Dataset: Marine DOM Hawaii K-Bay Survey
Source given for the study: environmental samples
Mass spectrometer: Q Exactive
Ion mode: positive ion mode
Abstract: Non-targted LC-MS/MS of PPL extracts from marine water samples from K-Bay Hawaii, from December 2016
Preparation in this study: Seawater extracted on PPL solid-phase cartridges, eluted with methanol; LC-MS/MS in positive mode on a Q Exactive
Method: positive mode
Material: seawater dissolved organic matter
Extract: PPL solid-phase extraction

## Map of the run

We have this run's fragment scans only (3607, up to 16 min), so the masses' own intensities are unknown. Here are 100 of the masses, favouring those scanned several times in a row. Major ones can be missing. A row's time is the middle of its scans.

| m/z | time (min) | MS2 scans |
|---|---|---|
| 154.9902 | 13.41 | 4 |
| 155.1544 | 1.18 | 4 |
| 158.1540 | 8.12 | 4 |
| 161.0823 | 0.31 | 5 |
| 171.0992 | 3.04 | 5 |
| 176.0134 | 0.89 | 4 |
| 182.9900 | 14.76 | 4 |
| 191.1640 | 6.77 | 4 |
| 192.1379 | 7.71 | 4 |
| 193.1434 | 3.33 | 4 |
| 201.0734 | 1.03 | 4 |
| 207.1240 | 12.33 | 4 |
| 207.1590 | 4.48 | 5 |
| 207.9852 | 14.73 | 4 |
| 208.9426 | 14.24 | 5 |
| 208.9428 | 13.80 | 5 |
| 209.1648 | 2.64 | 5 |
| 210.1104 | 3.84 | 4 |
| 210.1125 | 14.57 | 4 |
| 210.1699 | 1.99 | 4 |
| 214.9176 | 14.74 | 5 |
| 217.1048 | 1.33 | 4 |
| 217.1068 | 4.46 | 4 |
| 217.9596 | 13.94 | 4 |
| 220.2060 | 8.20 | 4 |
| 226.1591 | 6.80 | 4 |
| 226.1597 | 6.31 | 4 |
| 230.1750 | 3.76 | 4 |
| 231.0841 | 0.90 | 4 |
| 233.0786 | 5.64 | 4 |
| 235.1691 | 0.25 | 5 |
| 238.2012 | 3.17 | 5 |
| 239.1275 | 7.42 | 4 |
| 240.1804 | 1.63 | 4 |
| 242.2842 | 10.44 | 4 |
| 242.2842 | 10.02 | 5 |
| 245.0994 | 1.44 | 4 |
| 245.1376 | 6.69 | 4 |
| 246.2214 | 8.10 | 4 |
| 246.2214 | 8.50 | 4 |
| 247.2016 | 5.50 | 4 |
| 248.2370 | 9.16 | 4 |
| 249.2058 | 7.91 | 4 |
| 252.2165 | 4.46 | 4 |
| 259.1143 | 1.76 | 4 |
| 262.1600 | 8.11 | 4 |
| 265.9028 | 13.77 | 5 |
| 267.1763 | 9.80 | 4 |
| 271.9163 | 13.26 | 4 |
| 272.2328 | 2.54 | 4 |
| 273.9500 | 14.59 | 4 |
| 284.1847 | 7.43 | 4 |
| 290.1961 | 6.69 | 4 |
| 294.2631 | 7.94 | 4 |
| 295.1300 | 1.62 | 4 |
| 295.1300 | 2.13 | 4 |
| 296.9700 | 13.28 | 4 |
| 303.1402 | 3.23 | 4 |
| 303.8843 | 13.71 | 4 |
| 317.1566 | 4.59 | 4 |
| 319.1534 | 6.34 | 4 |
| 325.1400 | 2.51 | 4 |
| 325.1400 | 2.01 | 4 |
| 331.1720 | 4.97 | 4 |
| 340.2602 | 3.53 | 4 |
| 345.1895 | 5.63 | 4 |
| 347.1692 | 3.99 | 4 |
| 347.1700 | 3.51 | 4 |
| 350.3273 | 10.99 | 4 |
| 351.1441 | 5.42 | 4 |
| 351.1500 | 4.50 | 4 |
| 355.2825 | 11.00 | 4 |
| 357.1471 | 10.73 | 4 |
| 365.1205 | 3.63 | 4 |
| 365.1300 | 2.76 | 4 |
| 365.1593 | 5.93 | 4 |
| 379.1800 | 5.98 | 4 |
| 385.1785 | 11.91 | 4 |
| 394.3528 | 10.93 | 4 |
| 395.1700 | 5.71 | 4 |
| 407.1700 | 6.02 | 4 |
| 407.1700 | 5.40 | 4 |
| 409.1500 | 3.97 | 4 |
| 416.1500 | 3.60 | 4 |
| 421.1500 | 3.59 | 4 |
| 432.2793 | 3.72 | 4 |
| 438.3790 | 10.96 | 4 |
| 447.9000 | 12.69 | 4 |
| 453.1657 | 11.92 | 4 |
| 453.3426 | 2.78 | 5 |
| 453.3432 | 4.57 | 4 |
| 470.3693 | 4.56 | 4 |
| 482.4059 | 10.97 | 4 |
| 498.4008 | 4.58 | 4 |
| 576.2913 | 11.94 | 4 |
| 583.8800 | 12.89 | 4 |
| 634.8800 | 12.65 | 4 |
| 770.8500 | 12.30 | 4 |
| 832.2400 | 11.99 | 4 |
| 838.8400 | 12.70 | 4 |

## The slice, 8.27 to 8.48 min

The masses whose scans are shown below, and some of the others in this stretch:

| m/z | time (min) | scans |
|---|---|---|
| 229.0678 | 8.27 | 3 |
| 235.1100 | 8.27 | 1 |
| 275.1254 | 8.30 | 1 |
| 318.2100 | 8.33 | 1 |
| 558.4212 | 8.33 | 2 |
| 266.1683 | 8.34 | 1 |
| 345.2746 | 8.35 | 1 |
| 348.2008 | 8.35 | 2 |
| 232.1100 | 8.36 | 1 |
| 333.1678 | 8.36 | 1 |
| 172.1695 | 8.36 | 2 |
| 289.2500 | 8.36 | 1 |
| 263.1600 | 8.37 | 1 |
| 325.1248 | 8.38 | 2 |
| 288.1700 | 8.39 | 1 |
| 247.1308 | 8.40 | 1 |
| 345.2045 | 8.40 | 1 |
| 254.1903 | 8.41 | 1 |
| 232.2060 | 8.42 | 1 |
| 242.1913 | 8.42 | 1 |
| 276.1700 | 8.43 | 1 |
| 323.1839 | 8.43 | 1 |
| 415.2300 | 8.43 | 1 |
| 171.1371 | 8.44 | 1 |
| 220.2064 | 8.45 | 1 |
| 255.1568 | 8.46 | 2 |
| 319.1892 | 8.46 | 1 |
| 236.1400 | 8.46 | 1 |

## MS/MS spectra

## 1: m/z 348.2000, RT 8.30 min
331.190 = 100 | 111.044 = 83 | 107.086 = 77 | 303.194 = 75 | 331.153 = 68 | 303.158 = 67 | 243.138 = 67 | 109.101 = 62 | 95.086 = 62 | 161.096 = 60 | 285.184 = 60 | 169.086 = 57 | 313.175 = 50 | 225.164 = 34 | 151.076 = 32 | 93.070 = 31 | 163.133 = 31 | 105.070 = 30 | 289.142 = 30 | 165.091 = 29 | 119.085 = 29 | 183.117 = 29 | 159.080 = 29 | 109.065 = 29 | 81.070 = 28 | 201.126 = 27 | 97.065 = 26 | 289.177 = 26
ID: Low-mass fragments fit 163.133 C8H19O3+, 119.085 C9H11+, 109.101 C8H13+, 107.086 C8H11+, 105.070 C8H9+, 95.086 C7H11+, 93.070 C7H9+, 81.070 C6H9+.

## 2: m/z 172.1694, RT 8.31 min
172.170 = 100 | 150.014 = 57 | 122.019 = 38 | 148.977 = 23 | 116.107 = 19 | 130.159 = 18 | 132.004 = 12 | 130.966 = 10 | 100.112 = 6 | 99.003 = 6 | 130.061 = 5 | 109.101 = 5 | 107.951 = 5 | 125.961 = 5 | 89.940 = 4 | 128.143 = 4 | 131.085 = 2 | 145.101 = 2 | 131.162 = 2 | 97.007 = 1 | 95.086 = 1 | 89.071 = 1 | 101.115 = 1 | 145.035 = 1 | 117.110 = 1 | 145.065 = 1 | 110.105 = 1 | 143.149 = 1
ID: Ion formula probably C10H22NO+. Much of the strong signal is not assigned to this ion.

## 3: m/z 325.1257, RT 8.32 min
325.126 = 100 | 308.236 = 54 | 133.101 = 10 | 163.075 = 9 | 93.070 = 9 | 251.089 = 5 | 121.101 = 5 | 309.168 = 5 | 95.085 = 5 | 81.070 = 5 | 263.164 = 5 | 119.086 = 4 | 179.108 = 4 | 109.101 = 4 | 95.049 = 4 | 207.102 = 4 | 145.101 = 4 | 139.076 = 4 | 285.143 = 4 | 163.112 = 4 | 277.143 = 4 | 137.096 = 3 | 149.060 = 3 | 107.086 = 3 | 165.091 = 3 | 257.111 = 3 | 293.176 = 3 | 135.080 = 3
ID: Ion formula probably C14H22NaO7+.

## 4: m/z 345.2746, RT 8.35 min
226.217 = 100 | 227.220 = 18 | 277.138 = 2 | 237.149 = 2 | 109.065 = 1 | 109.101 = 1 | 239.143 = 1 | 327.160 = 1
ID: [M+H]+ of C18H36N2O4; probably CCCCCCCCCCCC(=O)NCCN(CCO)CC(=O)O or a near isomer. Likely class: Carboxylic acids and derivatives.
Fragment ions: m/z 226.217 C14H28NO+ (loss of C4H9NO3)

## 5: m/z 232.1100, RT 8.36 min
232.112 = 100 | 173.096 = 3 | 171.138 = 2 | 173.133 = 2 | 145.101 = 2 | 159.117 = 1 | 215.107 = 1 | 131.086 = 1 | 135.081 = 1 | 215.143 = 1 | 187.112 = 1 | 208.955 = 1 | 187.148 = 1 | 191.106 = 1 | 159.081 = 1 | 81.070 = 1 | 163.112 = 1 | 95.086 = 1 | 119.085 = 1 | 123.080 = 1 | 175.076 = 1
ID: Low-mass fragments fit 159.117 C12H15+, 131.086 C10H11+, 95.086 C7H11+, 81.070 C6H9+.

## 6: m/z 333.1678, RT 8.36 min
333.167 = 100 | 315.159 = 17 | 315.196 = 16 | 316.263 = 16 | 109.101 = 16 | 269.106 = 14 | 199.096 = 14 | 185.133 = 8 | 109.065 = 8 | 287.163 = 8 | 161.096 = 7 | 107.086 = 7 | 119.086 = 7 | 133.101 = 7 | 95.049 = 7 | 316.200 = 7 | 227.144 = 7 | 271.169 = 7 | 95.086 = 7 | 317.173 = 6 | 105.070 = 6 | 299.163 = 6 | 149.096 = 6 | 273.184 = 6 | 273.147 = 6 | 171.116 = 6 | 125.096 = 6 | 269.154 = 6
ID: Ion formula probably C19H25O5+. A better scan would help confirm this.
Fragment ions: m/z 333.167 precursor; m/z 315.159 C19H23O4+ (loss of H2O); m/z 287.163 C18H23O3+ (loss of CH2O2); m/z 273.147 C17H21O3+ (loss of C2H4O2); m/z 271.169 C18H23O2+ (loss of CH2O3); m/z 269.154 C18H21O2+ (loss of CH2O2 + H2O); m/z 227.144 C16H19O+ (loss of C3H6O4); m/z 199.096 C10H15O4+ (loss of C9H10O); m/z 185.133 C14H17+ (loss of C5H8O5); m/z 171.116 C13H15+ (loss of C6H10O5); m/z 161.096 C11H13O+ (loss of C8H12O4); m/z 149.096 C10H13O+ (loss of C9H12O4); m/z 133.101 C10H13+; m/z 125.096 C8H13O+; m/z 119.086 C9H11+; m/z 109.101 C8H13+; m/z 109.065 C7H9O+; m/z 107.086 C8H11+; m/z 105.070 C8H9+; m/z 95.086 C7H11+; m/z 95.049 C6H7O+

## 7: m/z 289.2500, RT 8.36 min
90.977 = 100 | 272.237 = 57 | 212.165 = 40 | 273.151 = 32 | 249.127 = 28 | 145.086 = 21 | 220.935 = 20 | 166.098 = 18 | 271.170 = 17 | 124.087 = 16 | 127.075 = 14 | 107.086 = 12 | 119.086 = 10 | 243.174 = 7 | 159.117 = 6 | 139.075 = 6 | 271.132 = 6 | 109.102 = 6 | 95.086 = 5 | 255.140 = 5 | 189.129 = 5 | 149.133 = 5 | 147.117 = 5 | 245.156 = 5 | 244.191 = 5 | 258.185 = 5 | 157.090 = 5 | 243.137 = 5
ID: Ion formula probably C15H33N2O3+. This spectrum alone may not be enough to confirm it.

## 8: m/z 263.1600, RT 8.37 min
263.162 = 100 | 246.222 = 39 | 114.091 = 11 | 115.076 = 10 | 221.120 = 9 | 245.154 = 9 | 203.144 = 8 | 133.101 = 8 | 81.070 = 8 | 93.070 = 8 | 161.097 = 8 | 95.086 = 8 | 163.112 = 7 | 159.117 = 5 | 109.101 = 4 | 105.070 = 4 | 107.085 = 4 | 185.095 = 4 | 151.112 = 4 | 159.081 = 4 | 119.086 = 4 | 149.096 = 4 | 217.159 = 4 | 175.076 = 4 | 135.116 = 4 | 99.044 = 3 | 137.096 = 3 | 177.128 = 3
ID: Low-mass fragments fit 135.116 C10H15+, 109.101 C8H13+, 107.085 C8H11+, 95.086 C7H11+, 93.070 C7H9+, 81.070 C6H9+.

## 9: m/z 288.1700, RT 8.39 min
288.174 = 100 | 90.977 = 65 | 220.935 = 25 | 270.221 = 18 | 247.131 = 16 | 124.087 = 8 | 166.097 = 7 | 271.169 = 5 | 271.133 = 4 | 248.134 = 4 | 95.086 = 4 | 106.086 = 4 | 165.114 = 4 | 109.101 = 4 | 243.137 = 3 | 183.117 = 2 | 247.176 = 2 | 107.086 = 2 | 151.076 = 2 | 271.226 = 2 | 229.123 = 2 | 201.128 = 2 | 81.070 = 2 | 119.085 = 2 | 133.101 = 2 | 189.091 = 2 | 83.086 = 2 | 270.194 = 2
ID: Low-mass fragments fit 166.097 C8H12N3O+, 109.101 C8H13+, 106.086 C4H12NO2+, 95.086 C7H11+.

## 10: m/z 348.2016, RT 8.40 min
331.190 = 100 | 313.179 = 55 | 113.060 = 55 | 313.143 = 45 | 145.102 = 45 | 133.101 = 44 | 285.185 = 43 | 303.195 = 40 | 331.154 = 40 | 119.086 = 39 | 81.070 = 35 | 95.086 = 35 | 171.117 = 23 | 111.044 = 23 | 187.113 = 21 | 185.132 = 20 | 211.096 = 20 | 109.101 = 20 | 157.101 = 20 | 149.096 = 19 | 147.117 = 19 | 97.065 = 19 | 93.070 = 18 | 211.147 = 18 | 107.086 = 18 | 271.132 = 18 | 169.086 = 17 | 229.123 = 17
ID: Low-mass fragments fit 171.117 C13H15+, 147.117 C11H15+, 145.102 C11H13+, 133.101 C10H13+, 119.086 C9H11+, 109.101 C8H13+, 107.086 C8H11+, 95.086 C7H11+, 93.070 C7H9+, 81.070 C6H9+.

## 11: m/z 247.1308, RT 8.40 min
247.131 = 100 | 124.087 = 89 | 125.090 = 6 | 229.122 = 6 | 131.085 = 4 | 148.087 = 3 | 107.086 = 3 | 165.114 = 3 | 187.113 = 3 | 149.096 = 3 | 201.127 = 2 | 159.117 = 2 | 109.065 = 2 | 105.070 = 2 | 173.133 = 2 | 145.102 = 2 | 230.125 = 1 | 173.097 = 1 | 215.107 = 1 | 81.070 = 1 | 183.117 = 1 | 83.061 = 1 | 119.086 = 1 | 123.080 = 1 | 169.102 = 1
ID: The ion is C13H20NaO3+. Another ion of the same compound would help confirm this.
Fragment ions: m/z 247.131 precursor; m/z 131.085 C10H11+

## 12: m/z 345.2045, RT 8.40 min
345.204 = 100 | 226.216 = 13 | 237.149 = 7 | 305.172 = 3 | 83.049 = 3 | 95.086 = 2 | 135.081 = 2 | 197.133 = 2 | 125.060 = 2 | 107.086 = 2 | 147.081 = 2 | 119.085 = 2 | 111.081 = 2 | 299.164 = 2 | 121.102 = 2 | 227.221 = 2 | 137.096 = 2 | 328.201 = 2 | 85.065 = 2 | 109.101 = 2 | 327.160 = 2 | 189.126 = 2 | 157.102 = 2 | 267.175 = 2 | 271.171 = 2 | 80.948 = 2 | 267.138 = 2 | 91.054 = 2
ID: Ion formula probably C21H29O4+. Likely class: Steroids and steroid derivatives.
Ranked candidates for C21H28O4 [M+H]+: Formebolone, CC12C=C(C=O)C(=O)C=C1CCC1C2C(O)CC2(C)C1CCC2(C)O (0.46); other (0.54)
Fragment ions: m/z 345.204 precursor; m/z 299.164 C19H23O3+ (loss of C2H6O); m/z 271.171 C18H23O2+ (loss of C3H6O2); m/z 267.175 C19H23O+ (loss of C2H6O3); m/z 267.138 C18H19O2+; m/z 237.149 C14H21O3+ (loss of C7H8O); m/z 197.133 C15H17+ (loss of C6H12O4); m/z 157.102 C12H13+ (loss of C9H16O4); m/z 147.081 C10H11O+ (loss of C11H18O3); m/z 137.096 C9H13O+; m/z 135.081 C9H11O+; m/z 125.060 C7H9O2+; m/z 121.102 C9H13+; m/z 119.085 C9H11+; m/z 111.081 C7H11O+; m/z 109.101 C8H13+; m/z 107.086 C8H11+; m/z 95.086 C7H11+; m/z 91.054 C7H7+; m/z 85.065 C5H9O+; m/z 83.049 C5H7O+

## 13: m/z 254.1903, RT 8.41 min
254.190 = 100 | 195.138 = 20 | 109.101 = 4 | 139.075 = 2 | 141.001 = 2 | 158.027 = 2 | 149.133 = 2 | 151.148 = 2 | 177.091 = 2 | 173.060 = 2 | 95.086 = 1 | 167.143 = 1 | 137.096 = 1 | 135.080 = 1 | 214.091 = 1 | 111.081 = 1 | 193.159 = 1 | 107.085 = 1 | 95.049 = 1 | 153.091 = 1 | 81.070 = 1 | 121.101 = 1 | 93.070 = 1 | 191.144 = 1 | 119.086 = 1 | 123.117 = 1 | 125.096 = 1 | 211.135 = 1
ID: Low-mass fragments fit 149.133 C11H17+, 109.101 C8H13+, 107.085 C8H11+, 95.086 C7H11+.

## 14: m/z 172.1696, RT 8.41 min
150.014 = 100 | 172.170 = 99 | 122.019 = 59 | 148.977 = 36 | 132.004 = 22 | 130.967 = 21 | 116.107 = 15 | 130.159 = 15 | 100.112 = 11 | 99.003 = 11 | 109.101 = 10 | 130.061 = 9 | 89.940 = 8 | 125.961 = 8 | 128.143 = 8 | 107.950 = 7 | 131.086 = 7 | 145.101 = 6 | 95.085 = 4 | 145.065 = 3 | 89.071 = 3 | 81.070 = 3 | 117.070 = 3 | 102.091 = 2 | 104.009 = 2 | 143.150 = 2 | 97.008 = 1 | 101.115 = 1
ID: Ion formula probably C10H22NO+. Much of the strong signal is not assigned to this ion.

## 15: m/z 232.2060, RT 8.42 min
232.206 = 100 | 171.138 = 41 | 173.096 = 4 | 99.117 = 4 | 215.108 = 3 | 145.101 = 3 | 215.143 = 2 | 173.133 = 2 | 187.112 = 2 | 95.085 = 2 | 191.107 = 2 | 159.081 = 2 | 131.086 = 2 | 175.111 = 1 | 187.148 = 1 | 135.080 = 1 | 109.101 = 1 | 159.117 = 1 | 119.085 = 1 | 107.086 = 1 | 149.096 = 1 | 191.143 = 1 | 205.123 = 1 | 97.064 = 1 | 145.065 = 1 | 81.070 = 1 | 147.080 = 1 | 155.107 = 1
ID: Low-mass fragments fit 173.133 C13H17+, 145.101 C11H13+, 99.117 C7H15+.

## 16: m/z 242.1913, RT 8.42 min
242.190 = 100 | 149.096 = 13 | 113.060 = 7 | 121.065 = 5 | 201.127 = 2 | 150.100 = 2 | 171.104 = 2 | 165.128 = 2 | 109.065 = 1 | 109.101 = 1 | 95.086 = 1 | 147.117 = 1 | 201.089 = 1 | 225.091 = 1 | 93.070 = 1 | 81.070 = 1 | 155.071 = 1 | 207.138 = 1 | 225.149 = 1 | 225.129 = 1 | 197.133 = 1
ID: Low-mass fragments fit 147.117 C11H15+, 109.101 C8H13+, 95.086 C7H11+, 93.070 C7H9+, 81.070 C6H9+.

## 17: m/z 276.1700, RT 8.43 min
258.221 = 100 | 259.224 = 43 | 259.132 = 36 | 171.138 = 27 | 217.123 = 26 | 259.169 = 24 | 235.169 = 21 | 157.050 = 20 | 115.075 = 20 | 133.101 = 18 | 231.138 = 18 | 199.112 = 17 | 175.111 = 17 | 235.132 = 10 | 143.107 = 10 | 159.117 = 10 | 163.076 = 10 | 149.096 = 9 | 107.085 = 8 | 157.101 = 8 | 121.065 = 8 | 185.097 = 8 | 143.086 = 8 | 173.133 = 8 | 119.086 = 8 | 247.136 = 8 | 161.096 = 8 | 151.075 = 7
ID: Low-mass fragments fit 173.133 C13H17+, 159.117 C12H15+, 157.101 C12H13+, 143.086 C11H11+, 133.101 C10H13+, 119.086 C9H11+, 107.085 C8H11+.

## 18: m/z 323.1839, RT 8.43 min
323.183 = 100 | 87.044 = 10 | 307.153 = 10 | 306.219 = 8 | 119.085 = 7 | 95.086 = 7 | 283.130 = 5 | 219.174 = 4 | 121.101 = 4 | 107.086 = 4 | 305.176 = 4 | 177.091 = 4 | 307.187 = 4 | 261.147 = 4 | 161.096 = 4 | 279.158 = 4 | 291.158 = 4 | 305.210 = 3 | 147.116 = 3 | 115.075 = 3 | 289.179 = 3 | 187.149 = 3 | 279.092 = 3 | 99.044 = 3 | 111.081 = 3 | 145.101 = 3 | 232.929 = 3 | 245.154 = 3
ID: Ion formula probably C18H27O5+. Another ion of the same compound would help confirm this.
Fragment ions: m/z 323.183 precursor; m/z 307.153 C17H23O5+ (loss of CH4); m/z 305.176 C18H25O4+ (loss of H2O); m/z 291.158 C17H23O4+ (loss of CH4O); m/z 279.158 C16H23O4+ (loss of C2H4O); m/z 261.147 C16H21O3+ (loss of C2H6O2); m/z 245.154 C16H21O2+ (loss of C2H6O3); m/z 219.174 C15H23O+ (loss of C3H4O4); m/z 187.149 C14H19+ (loss of C4H8O5); m/z 177.091 C11H13O2+ (loss of C7H14O3); m/z 161.096 C11H13O+ (loss of C7H14O4); m/z 147.116 C11H15+ (loss of C7H12O5); m/z 145.101 C11H13+ (loss of C7H14O5); m/z 121.101 C9H13+; m/z 119.085 C9H11+; m/z 115.075 C6H11O2+; m/z 111.081 C7H11O+; m/z 107.086 C8H11+; m/z 99.044 C5H7O2+; m/z 95.086 C7H11+; m/z 87.044 C4H7O2+

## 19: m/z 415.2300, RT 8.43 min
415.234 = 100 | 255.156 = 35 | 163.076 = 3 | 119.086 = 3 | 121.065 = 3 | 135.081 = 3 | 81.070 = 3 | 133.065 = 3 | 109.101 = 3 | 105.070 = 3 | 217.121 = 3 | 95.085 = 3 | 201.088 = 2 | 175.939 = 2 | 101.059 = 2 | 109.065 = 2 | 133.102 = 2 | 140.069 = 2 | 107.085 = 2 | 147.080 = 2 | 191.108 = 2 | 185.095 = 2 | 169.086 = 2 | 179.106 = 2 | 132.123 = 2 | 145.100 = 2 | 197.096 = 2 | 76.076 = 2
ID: Low-mass fragments fit 135.081 C9H11O+, 133.102 C10H13+, 119.086 C9H11+, 109.101 C8H13+, 107.085 C8H11+, 105.070 C8H9+, 95.085 C7H11+, 81.070 C6H9+, 76.076 C3H10NO+.

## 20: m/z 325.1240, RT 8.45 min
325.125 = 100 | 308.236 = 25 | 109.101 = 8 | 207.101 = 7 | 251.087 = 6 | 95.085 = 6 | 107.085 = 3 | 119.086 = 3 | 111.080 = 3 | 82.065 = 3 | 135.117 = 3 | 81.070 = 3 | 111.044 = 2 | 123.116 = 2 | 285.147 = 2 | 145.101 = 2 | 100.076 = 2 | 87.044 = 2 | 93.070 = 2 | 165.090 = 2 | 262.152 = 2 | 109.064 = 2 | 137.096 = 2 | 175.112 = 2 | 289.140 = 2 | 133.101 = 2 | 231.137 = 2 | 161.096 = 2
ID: Ion formula probably C14H22NaO7+.
Fragment ions: m/z 325.125 precursor; m/z 207.101 C12H15O3+; m/z 175.112 C12H15O+; m/z 165.090 C10H13O2+ (loss of C4H9NaO5); m/z 161.096 C11H13O+; m/z 145.101 C11H13+; m/z 137.096 C9H13O+ (loss of C5H9NaO6); m/z 135.117 C10H15+ (loss of C4H7NaO7); m/z 133.101 C10H13+ (loss of C4H9NaO7); m/z 123.116 C9H15+; m/z 119.086 C9H11+; m/z 111.080 C7H11O+; m/z 111.044 C6H7O2+; m/z 109.101 C8H13+; m/z 109.064 C7H9O+; m/z 107.085 C8H11+; m/z 95.085 C7H11+; m/z 93.070 C7H9+; m/z 87.044 C4H7O2+; m/z 81.070 C6H9+

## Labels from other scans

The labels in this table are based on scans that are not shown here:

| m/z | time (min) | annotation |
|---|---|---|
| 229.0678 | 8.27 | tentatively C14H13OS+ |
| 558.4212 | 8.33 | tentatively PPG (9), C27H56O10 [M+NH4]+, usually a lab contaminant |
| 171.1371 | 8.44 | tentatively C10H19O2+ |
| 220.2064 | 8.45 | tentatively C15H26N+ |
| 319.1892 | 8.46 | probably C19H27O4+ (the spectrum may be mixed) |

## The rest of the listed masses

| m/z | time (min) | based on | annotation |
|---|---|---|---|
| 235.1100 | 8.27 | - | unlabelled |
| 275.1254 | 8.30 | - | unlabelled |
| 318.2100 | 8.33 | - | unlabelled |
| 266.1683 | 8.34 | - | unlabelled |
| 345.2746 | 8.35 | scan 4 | likely CCCCCCCCCCCC(=O)NCCN(CCO)CC(=O)O or an isomer, C18H36N2O4 [M+H]+, usually a lab contaminant |
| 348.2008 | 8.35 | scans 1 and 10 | unlabelled |
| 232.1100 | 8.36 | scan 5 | unlabelled |
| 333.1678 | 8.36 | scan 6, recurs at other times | tentatively C19H25O5+ (perhaps background, or a peak's tail) |
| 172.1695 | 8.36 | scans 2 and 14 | tentatively C10H22NO+ (the spectrum may be mixed) |
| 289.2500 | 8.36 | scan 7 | tentatively C15H33N2O3+ |
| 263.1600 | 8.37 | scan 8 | unlabelled |
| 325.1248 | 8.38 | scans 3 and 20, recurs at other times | tentatively C14H22NaO7+ (perhaps background, or a peak's tail) |
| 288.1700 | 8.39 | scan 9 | unlabelled |
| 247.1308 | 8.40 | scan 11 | probably C13H20NaO3+ |
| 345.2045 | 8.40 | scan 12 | tentatively C21H29O4+ |
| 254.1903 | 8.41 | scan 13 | unlabelled |
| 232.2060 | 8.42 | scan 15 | unlabelled |
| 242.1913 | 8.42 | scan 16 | unlabelled |
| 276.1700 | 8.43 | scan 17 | unlabelled |
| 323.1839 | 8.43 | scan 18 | tentatively C18H27O5+ |
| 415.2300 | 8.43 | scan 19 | unlabelled |
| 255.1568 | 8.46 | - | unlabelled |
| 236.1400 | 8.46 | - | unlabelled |